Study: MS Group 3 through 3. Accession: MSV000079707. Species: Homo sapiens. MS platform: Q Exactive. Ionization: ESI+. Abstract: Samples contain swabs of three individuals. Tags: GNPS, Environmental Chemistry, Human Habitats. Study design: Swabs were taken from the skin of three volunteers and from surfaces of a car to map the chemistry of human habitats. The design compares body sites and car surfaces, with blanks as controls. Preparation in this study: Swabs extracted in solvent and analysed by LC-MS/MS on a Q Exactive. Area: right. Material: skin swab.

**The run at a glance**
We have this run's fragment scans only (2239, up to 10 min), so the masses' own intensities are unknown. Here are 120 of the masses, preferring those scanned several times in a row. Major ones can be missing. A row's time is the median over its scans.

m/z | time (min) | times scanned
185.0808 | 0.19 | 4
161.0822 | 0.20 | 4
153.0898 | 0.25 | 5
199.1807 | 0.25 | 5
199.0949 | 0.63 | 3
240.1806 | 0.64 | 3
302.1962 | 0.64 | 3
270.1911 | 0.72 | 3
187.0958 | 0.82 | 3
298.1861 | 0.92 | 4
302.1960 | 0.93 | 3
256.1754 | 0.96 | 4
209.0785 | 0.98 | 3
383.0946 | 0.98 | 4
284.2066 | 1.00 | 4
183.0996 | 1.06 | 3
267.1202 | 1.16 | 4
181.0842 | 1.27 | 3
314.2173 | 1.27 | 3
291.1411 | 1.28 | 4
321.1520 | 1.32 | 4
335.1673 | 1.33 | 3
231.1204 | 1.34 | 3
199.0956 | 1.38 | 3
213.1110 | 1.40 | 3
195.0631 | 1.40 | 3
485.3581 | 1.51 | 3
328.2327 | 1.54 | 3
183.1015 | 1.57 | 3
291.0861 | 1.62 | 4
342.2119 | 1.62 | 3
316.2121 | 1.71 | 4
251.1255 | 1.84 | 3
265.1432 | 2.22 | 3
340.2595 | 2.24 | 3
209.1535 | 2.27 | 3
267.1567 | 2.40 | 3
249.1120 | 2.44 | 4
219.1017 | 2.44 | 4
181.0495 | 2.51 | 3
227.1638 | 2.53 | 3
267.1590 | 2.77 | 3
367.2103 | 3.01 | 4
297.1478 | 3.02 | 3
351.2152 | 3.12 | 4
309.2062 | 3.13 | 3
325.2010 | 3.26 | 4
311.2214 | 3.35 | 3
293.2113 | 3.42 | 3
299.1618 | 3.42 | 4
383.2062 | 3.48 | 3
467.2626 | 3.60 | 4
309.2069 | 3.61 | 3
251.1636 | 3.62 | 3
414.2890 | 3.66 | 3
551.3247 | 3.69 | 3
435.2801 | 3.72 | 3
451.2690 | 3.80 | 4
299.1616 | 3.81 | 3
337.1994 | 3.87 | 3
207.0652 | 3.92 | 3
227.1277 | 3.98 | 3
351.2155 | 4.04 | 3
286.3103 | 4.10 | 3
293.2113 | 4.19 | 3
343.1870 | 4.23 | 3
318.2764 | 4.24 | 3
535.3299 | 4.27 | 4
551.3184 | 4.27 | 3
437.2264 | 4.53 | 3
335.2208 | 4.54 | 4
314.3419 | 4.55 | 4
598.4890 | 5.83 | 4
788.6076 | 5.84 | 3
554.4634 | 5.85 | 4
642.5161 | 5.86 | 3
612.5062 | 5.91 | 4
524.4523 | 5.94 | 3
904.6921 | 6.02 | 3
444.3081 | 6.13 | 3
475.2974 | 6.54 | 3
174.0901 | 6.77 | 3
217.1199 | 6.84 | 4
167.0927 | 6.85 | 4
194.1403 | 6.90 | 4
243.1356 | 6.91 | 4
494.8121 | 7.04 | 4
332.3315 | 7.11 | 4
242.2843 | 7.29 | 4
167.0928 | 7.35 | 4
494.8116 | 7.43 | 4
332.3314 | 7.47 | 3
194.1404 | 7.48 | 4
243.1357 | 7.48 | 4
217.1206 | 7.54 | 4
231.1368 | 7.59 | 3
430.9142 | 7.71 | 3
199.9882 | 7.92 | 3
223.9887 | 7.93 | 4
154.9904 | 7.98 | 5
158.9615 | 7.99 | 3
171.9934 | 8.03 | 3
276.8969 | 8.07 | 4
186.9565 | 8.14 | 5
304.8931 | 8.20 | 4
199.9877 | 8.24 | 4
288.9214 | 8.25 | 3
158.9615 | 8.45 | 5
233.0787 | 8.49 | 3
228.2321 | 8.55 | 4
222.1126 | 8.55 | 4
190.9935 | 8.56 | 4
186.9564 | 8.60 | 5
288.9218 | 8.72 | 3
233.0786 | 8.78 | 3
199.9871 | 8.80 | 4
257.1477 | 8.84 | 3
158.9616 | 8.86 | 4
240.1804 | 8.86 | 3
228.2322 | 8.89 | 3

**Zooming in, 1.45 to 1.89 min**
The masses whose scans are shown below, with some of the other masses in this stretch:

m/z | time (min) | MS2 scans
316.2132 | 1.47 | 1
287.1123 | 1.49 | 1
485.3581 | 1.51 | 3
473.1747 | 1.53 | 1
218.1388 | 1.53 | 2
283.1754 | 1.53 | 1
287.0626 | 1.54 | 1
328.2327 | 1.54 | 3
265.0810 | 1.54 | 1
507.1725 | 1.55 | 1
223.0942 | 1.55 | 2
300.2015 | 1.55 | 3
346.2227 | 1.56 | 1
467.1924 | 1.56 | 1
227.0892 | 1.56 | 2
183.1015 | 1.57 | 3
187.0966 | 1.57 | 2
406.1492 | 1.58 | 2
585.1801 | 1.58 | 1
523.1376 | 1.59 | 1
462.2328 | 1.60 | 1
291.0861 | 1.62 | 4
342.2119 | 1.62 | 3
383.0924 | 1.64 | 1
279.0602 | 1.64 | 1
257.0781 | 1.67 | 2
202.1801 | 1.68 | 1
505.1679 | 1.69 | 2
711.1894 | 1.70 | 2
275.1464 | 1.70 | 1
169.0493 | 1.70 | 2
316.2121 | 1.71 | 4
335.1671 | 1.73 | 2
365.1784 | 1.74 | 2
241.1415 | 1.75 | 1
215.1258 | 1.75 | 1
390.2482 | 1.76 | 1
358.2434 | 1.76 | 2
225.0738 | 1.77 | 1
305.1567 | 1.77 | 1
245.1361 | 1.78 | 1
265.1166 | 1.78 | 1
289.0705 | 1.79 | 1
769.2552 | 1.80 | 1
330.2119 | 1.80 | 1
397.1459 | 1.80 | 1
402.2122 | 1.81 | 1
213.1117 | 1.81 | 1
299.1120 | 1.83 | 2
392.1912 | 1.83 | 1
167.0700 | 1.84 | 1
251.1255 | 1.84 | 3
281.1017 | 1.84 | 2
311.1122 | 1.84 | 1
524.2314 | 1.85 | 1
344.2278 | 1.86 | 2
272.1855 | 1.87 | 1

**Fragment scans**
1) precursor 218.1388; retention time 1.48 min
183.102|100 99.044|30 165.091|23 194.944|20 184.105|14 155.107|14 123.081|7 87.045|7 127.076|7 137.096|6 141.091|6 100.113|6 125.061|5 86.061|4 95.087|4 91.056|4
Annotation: Assigned ions: 183.102 C10H15O3+, 99.044 C5H7O2+. C10H20NO4+; most likely C10H16O4 as [M+NH4]+. No structure assigned.
Candidates for C10H16O4 [M+NH4]+, with the chance of each: 6,9-dioxo-decanoic acid, CC(=O)CCC(=O)CCCCC(=O)O, p=0.17; not listed, p=0.83

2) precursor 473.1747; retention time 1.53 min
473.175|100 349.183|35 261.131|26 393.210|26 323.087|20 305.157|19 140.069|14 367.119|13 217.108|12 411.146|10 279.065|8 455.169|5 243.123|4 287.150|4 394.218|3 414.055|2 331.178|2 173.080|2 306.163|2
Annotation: Neutral losses: HPO3 to 393.210. C16H35NaO12P+; most likely C16H35O12P as [M+Na]+. No structure assigned.
Candidates for C16H35O12P [M+Na]+, with the chance of each: O=P(O)(O)OCCOCCOCCOCCOCCOCCOCCOCCO (in silico), p=0.14; not listed, p=0.86

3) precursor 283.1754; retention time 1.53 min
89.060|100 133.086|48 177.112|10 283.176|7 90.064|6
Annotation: Neutral formula C12H26O7 ([M+H]+); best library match Hexaethylene glycol, SMILES OCCOCCOCCOCCOCCOCCO. Class: Organooxygen compounds.

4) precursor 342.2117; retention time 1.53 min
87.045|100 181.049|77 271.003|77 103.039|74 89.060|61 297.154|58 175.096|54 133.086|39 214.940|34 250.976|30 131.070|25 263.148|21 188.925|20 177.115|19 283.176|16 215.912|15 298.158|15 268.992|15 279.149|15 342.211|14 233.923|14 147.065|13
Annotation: C14H32NO8+; most likely C14H28O8 as [M+NH4]+. No structure assigned.

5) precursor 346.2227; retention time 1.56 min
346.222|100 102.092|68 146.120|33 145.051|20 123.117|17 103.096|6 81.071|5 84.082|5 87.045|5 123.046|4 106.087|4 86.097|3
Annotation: Tentative composition C17H32NO6+. This spectrum alone may not be enough to confirm it.
Candidates for C17H31NO6 [M+H]+, with the chance of each: CC1(C)CC(O)CC(C)(C)N1CCOC(=O)CCC(=O)OCCO (in silico), p=0.12; COC(=O)CC(OCCN1C(C)(C)CC(O)CC1(C)C)C(=O)OC, p=0.04; not listed, p=0.84

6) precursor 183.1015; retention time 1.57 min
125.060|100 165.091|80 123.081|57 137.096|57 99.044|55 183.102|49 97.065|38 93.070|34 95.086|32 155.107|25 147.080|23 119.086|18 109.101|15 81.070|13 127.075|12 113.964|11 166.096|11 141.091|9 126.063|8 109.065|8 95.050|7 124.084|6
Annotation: Elutes with scan 1, and the two masses fit one molecule, C10H16O4, as [M+NH4]+ there and [M+H-H2O]+ here. That would make the ion C10H15O3+.

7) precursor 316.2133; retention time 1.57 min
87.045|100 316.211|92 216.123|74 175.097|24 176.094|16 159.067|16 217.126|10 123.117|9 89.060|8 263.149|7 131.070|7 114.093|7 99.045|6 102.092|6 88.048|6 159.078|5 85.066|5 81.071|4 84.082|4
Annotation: C16H30NO5+; most likely C16H29NO5 as [M+H]+. No structure assigned.
Candidates for C16H29NO5 [M+H]+, with the chance of each: COC(=O)CCC(=O)OCCN1C(C)(C)CC(O)CC1(C)C, p=0.49; C=C(CC(=O)OC)OOCCN1C(C)(C)CC(O)CC1(C)C, p=0.06; COC(=O)CCC(=O)OCCN1C(C)(C)CCC(O)C1(C)C, p=0.03; not listed, p=0.42

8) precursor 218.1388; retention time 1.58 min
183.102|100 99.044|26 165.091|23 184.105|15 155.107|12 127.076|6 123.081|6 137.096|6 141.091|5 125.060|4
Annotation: Fragment formulas: 183.102 C10H15O3+, 99.044 C5H7O2+. C10H20NO4+; most likely C10H16O4 as [M+NH4]+. No structure assigned.
Candidates for C10H16O4 [M+NH4]+, with the chance of each: 6,9-dioxo-decanoic acid, CC(=O)CCC(=O)CCCCC(=O)O, p=0.18; not listed, p=0.82

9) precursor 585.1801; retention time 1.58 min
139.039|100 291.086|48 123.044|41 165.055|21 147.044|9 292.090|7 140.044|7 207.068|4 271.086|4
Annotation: The ion is C26H33O15+. Class: Flavonoids.

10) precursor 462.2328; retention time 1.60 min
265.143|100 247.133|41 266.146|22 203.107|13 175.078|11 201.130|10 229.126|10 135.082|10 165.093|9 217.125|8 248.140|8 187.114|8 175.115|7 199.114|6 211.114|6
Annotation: C21H36NO10+; most likely C21H32O10 as [M+NH4]+. No structure assigned. Class: Prenol lipids. A better scan would help confirm this.
Candidates for C21H32O10 [M+NH4]+, with the chance of each: dihydrophaseic acid 4-O-glucoside, CC(C=CC1(O)C2(C)COC1(C)CC(OC1OC(CO)C(O)C(O)C1O)C2)=CC(=O)O, p=0.40; CC1C2(OC3OC(CO)C(O)C(O)C3O)CC34CC(=O)OC3(CC(O)C4C)C1(C)CO2, p=0.10; not listed, p=0.50

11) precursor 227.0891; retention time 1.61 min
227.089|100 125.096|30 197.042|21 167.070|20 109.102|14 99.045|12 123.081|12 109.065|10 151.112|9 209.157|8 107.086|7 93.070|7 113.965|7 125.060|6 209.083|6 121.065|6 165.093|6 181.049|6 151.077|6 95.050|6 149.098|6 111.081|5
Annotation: C9H16NaO5+; most likely C9H16O5 as [M+Na]+. No structure assigned. This ion alone may not settle the call.

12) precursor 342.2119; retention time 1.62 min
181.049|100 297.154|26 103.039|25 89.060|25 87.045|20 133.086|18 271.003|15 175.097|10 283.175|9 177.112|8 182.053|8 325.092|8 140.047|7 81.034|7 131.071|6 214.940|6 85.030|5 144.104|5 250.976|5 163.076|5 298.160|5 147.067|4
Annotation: C14H32NO8+; most likely C14H28O8 as [M+NH4]+. No structure assigned.

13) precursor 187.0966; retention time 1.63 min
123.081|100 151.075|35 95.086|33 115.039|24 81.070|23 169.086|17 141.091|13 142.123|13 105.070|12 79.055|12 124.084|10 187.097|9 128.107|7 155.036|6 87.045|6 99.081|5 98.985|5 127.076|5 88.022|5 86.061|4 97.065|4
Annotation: The ion is C9H15O4+.

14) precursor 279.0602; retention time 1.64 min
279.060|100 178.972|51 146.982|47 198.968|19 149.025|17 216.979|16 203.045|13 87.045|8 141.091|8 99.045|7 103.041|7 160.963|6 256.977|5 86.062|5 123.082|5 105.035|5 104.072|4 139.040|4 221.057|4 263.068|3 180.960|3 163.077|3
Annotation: C8H17NaO7P+; most likely C8H17O7P as [M+Na]+. No structure assigned.
Candidates for C8H17O7P [M+Na]+, with the chance of each: CCCCOCCOP(=O)(O)OCC(=O)O (in silico), p=0.10; not listed, p=0.90

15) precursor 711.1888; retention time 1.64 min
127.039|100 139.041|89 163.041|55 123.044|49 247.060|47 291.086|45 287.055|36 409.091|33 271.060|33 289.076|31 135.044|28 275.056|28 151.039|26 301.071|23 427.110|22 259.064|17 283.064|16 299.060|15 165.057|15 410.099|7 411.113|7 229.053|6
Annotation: C35H35O16+; most likely C35H34O16 as [M+H]+. No structure assigned. Class: Flavonoids.
Candidates for C35H34O16 [M+H]+, with the chance of each: Oc1cc(O)c2c(c1)OC(c1ccc(O)c(O)c1)C(OC1OCC(O)C(O)C1O)C2c1c(O)cc(O)c2c1OC(c1ccc(O)c(O)c1)C(O)C2 (in silico), p=0.16; Oc1cc(O)c2c(c1)OC(c1ccc(O)c(O)c1)C(O)C2c1c(OC2OCC(O)C(O)C2O)cc(O)c2c1OC(c1ccc(O)c(O)c1)C(O)C2, p=0.06; not listed, p=0.78

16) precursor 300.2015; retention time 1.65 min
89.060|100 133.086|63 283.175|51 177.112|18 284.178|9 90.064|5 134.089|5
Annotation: Elutes with scan 3, and together they fit one molecule, C12H26O7, as [M+H]+ there and [M+NH4]+ here. [M+NH4]+ of C12H26O7: Hexaethylene glycol, OCCOCCOCCOCCOCCOCCO. Class: Organooxygen compounds.
Candidates for C12H26O7 [M+NH4]+, with the chance of each: Hexaethylene glycol, OCCOCCOCCOCCOCCOCCO, p=0.94; not listed, p=0.06

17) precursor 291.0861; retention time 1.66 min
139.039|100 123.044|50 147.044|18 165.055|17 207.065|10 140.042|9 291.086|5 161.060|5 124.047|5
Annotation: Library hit: epicatechin; C15H14O6; [M+H]+; Oc1cc(O)c2c(c1)OC(c1ccc(O)c(O)c1)C(O)C2. The isomer 3`,4,4`,5,7-Pentahydroxyflavan (Oc1cc(O)c2c(c1)OC(c1ccc(O)c(O)c1)CC2O) fits about as well. Compound class: Flavonoids.

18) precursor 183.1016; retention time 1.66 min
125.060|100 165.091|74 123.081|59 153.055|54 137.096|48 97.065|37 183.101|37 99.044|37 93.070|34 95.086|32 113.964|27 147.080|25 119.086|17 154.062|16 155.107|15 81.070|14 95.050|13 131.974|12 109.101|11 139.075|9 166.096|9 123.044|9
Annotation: Appears at about the same time as scan 1, and together they fit one molecule, C10H16O4, as [M+NH4]+ there and [M+H-H2O]+ here. The ion is then C10H15O3+.

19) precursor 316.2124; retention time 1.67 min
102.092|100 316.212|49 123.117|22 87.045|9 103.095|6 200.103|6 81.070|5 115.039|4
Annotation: Fragments: 123.117 C9H15+, 102.092 C5H12NO+, 87.045 C4H7O2+. C16H30NO5+; most likely C16H29NO5 as [M+H]+. No structure assigned. Class: Fatty Acyls.
Candidates for C16H29NO5 [M+H]+, with the chance of each: COC(=O)CCC(=O)OCCN1C(C)(C)CC(O)CC1(C)C, p=0.11; CC1(C)CC(OC(=O)CCCC(=O)O)CC(C)(C)N1CCO (in silico), p=0.03; COC(=O)CCC(=O)OC1CC(C)(C)N(CCO)C(C)(C)C1 (in silico), p=0.03; not listed, p=0.83

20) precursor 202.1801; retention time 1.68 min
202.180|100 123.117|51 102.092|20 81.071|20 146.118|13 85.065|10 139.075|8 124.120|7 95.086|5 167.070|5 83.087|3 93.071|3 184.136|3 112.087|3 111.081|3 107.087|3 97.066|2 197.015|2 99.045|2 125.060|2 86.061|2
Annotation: The ion is C11H24NO2+.

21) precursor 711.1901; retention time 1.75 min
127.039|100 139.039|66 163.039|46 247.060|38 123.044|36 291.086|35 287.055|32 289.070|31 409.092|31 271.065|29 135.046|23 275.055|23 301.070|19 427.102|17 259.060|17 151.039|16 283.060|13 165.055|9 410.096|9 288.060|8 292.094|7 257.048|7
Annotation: C35H35O16+; most likely C35H34O16 as [M+H]+. No structure assigned. Class: Flavonoids.
Candidates for C35H34O16 [M+H]+, with the chance of each: Oc1cc(O)c2c(c1)OC(c1ccc(O)c(O)c1)C(OC1OCC(O)C(O)C1O)C2c1c(O)cc(O)c2c1OC(c1ccc(O)c(O)c1)C(O)C2 (in silico), p=0.16; Oc1cc(O)c2c(c1)OC(c1ccc(O)c(O)c1)C(O)C2c1c(OC2OCC(O)C(O)C2O)cc(O)c2c1OC(c1ccc(O)c(O)c1)C(O)C2, p=0.06; not listed, p=0.78

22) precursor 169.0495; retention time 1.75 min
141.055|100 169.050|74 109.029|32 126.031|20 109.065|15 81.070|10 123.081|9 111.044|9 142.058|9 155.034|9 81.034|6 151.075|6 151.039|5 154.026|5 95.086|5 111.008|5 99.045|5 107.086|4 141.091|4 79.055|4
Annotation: The ion is C8H9O4+.

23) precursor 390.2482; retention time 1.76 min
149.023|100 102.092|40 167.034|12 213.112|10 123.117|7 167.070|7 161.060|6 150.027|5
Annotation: Peaks explained: 149.023 C8H5O3+, 102.092 C5H12NO+. C19H36NO7+; most likely C19H35NO7 as [M+H]+. No structure assigned.
Candidates for C19H35NO7 [M+H]+, with the chance of each: CC1(C)CC(OC(=O)CCC(=O)OCCOCCO)CC(C)(C)N1CCO (in silico), p=0.13; not listed, p=0.87

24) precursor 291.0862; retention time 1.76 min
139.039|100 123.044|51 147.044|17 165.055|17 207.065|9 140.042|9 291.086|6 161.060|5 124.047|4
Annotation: Fragments: 207.065 C11H11O4+, 165.055 C9H9O3+, 161.060 C10H9O2+, 147.044 C9H7O2+, 139.039 C7H7O3+, 123.044 C7H7O2+. C15H14O6, seen as [M+H]+. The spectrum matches epicatechin, c1(O)cc(C2Oc3cc(O)cc(O)c3CC2O)ccc1O (MSI level 2). The isomer 3`,4,4`,5,7-Pentahydroxyflavan (Oc1cc(O)c2c(c1)OC(c1ccc(O)c(O)c1)CC2O) fits about as well. Belongs to Phenylpropanoids and polyketides > Flavonoids.

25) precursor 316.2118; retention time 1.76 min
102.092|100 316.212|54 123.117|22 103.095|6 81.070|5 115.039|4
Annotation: C16H30NO5+; most likely C16H29NO5 as [M+H]+. No structure assigned. Class: Fatty Acyls.
Candidates for C16H29NO5 [M+H]+, with the chance of each: COC(=O)CCC(=O)OCCN1C(C)(C)CC(O)CC1(C)C, p=0.11; CC1(C)CC(OC(=O)CCCC(=O)O)CC(C)(C)N1CCO (in silico), p=0.03; COC(=O)CCC(=O)OC1CC(C)(C)N(CCO)C(C)(C)C1 (in silico), p=0.03; not listed, p=0.83

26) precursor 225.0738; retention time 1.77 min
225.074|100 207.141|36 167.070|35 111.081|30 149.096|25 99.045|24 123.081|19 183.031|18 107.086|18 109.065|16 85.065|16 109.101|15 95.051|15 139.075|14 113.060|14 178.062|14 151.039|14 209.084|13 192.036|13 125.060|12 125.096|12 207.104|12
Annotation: Fragments: 167.070 C9H11O3+, 111.081 C7H11O+. C9H14NaO5+; most likely C9H14O5 as [M+Na]+. No structure assigned.

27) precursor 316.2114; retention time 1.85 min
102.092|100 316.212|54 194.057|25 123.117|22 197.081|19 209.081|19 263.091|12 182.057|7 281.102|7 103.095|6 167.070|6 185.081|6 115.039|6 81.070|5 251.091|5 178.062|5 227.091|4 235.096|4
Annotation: C16H30NO5+; most likely C16H29NO5 as [M+H]+. No structure assigned.
Candidates for C16H29NO5 [M+H]+, with the chance of each: COC(=O)CCC(=O)OCCN1C(C)(C)CC(O)CC1(C)C, p=0.13; not listed, p=0.87

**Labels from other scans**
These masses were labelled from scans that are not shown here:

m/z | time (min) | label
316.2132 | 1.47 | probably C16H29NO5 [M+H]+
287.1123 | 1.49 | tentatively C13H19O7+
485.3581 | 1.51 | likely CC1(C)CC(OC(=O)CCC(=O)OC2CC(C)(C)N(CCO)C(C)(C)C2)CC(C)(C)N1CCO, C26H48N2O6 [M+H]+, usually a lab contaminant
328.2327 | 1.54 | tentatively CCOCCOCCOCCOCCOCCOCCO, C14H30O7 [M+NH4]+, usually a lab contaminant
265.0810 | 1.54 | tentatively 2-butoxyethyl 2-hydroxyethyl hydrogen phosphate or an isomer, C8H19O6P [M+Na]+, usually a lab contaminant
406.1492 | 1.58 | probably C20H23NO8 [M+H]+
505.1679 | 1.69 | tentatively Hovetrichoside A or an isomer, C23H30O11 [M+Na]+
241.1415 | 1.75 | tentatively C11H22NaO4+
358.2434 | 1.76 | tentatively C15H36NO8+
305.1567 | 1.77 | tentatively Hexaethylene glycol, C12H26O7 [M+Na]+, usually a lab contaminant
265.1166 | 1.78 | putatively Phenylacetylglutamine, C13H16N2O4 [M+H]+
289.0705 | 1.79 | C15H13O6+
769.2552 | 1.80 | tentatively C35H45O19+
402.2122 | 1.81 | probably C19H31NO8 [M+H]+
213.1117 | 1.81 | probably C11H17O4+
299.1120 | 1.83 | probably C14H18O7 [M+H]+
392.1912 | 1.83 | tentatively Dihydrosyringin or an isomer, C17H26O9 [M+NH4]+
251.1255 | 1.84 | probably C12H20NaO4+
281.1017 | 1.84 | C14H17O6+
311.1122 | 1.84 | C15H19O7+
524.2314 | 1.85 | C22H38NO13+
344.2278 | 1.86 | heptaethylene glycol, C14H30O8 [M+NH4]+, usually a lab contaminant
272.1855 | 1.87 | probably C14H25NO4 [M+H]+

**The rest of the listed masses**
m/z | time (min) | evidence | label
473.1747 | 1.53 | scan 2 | probably C16H35O12P [M+Na]+
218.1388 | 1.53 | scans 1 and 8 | probably C10H16O4 [M+NH4]+
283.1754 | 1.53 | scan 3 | putatively Hexaethylene glycol, C12H26O7 [M+H]+, usually a lab contaminant
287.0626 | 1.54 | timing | probably [M+2Na-H]+ of the molecule that gives 265.0810 (C8H19O6P), usually a lab contaminant
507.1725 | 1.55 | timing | probably [2M+Na]+ of the molecule that gives 265.0810 (C8H19O6P), usually a lab contaminant
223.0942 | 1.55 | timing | probably [M+Na]+ of the molecule that gives 218.1388 (C10H16O4)
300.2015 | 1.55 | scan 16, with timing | probably [M+NH4]+ of the molecule that gives 283.1754 (putatively Hexaethylene glycol), usually a lab contaminant
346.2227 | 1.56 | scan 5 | tentatively C17H32NO6+
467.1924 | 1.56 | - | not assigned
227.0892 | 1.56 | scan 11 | probably C9H16O5 [M+Na]+
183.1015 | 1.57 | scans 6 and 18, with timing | probably [M+H-H2O]+ of the molecule that gives 218.1388 (C10H16O4)
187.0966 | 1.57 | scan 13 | C9H15O4+
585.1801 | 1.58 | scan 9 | C26H33O15+
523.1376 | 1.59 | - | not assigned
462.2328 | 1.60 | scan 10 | probably C21H32O10 [M+NH4]+
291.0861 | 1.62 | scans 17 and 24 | putatively epicatechin or an isomer, C15H14O6 [M+H]+
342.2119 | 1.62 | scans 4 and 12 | probably C14H28O8 [M+NH4]+
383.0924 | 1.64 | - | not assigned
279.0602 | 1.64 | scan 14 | probably C8H17O7P [M+Na]+
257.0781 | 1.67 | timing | probably [M+H]+ of the molecule that gives 279.0602 (C8H17O7P)
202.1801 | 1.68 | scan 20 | C11H24NO2+
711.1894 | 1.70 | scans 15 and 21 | probably C35H34O16 [M+H]+
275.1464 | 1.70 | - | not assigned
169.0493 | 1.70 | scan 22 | C8H9O4+
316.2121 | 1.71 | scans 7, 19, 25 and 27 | probably C16H29NO5 [M+H]+
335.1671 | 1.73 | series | likely a PEG-type polymer or detergent, one of a series 44.026 Da apart in neutral mass
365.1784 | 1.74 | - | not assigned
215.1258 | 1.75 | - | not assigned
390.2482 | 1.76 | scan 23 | probably C19H35NO7 [M+H]+
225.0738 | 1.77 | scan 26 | probably C9H14O5 [M+Na]+
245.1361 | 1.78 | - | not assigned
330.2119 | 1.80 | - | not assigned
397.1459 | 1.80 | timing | probably [M+Na]+ of the molecule that gives 392.1912 (tentatively Dihydrosyringin or an isomer)
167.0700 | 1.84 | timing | probably [M+H-2H2O]+ of the molecule that gives 225.0738 (C9H14O5)

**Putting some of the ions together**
- At 1.53 min, 3 masses probably come from one molecule, C10H16O4: 218.1388 [M+NH4]+, 223.0942 [M+Na]+ and 183.1015 [M+H-H2O]+.
- At 1.53 min, 2 masses probably come from one molecule, putatively Hexaethylene glycol (C12H26O7), usually a lab contaminant: 283.1754 [M+H]+ and 300.2015 [M+NH4]+.
- At 1.54 min, 3 masses probably come from one molecule, tentatively 2-butoxyethyl 2-hydroxyethyl hydrogen phosphate or an isomer (C8H19O6P), usually a lab contaminant: 265.0810 [M+Na]+, 287.0626 [M+2Na-H]+ and 507.1725 [2M+Na]+.
- At 1.64 min, 2 masses probably come from one molecule, C8H17O7P: 279.0602 [M+Na]+ and 257.0781 [M+H]+.
- At 1.77 min, 2 masses probably come from one molecule, C9H14O5: 225.0738 [M+Na]+ and 167.0700 [M+H-2H2O]+.
- At 1.83 min, 2 masses probably come from one molecule, tentatively Dihydrosyringin or an isomer (C17H26O9): 392.1912 [M+NH4]+ and 397.1459 [M+Na]+.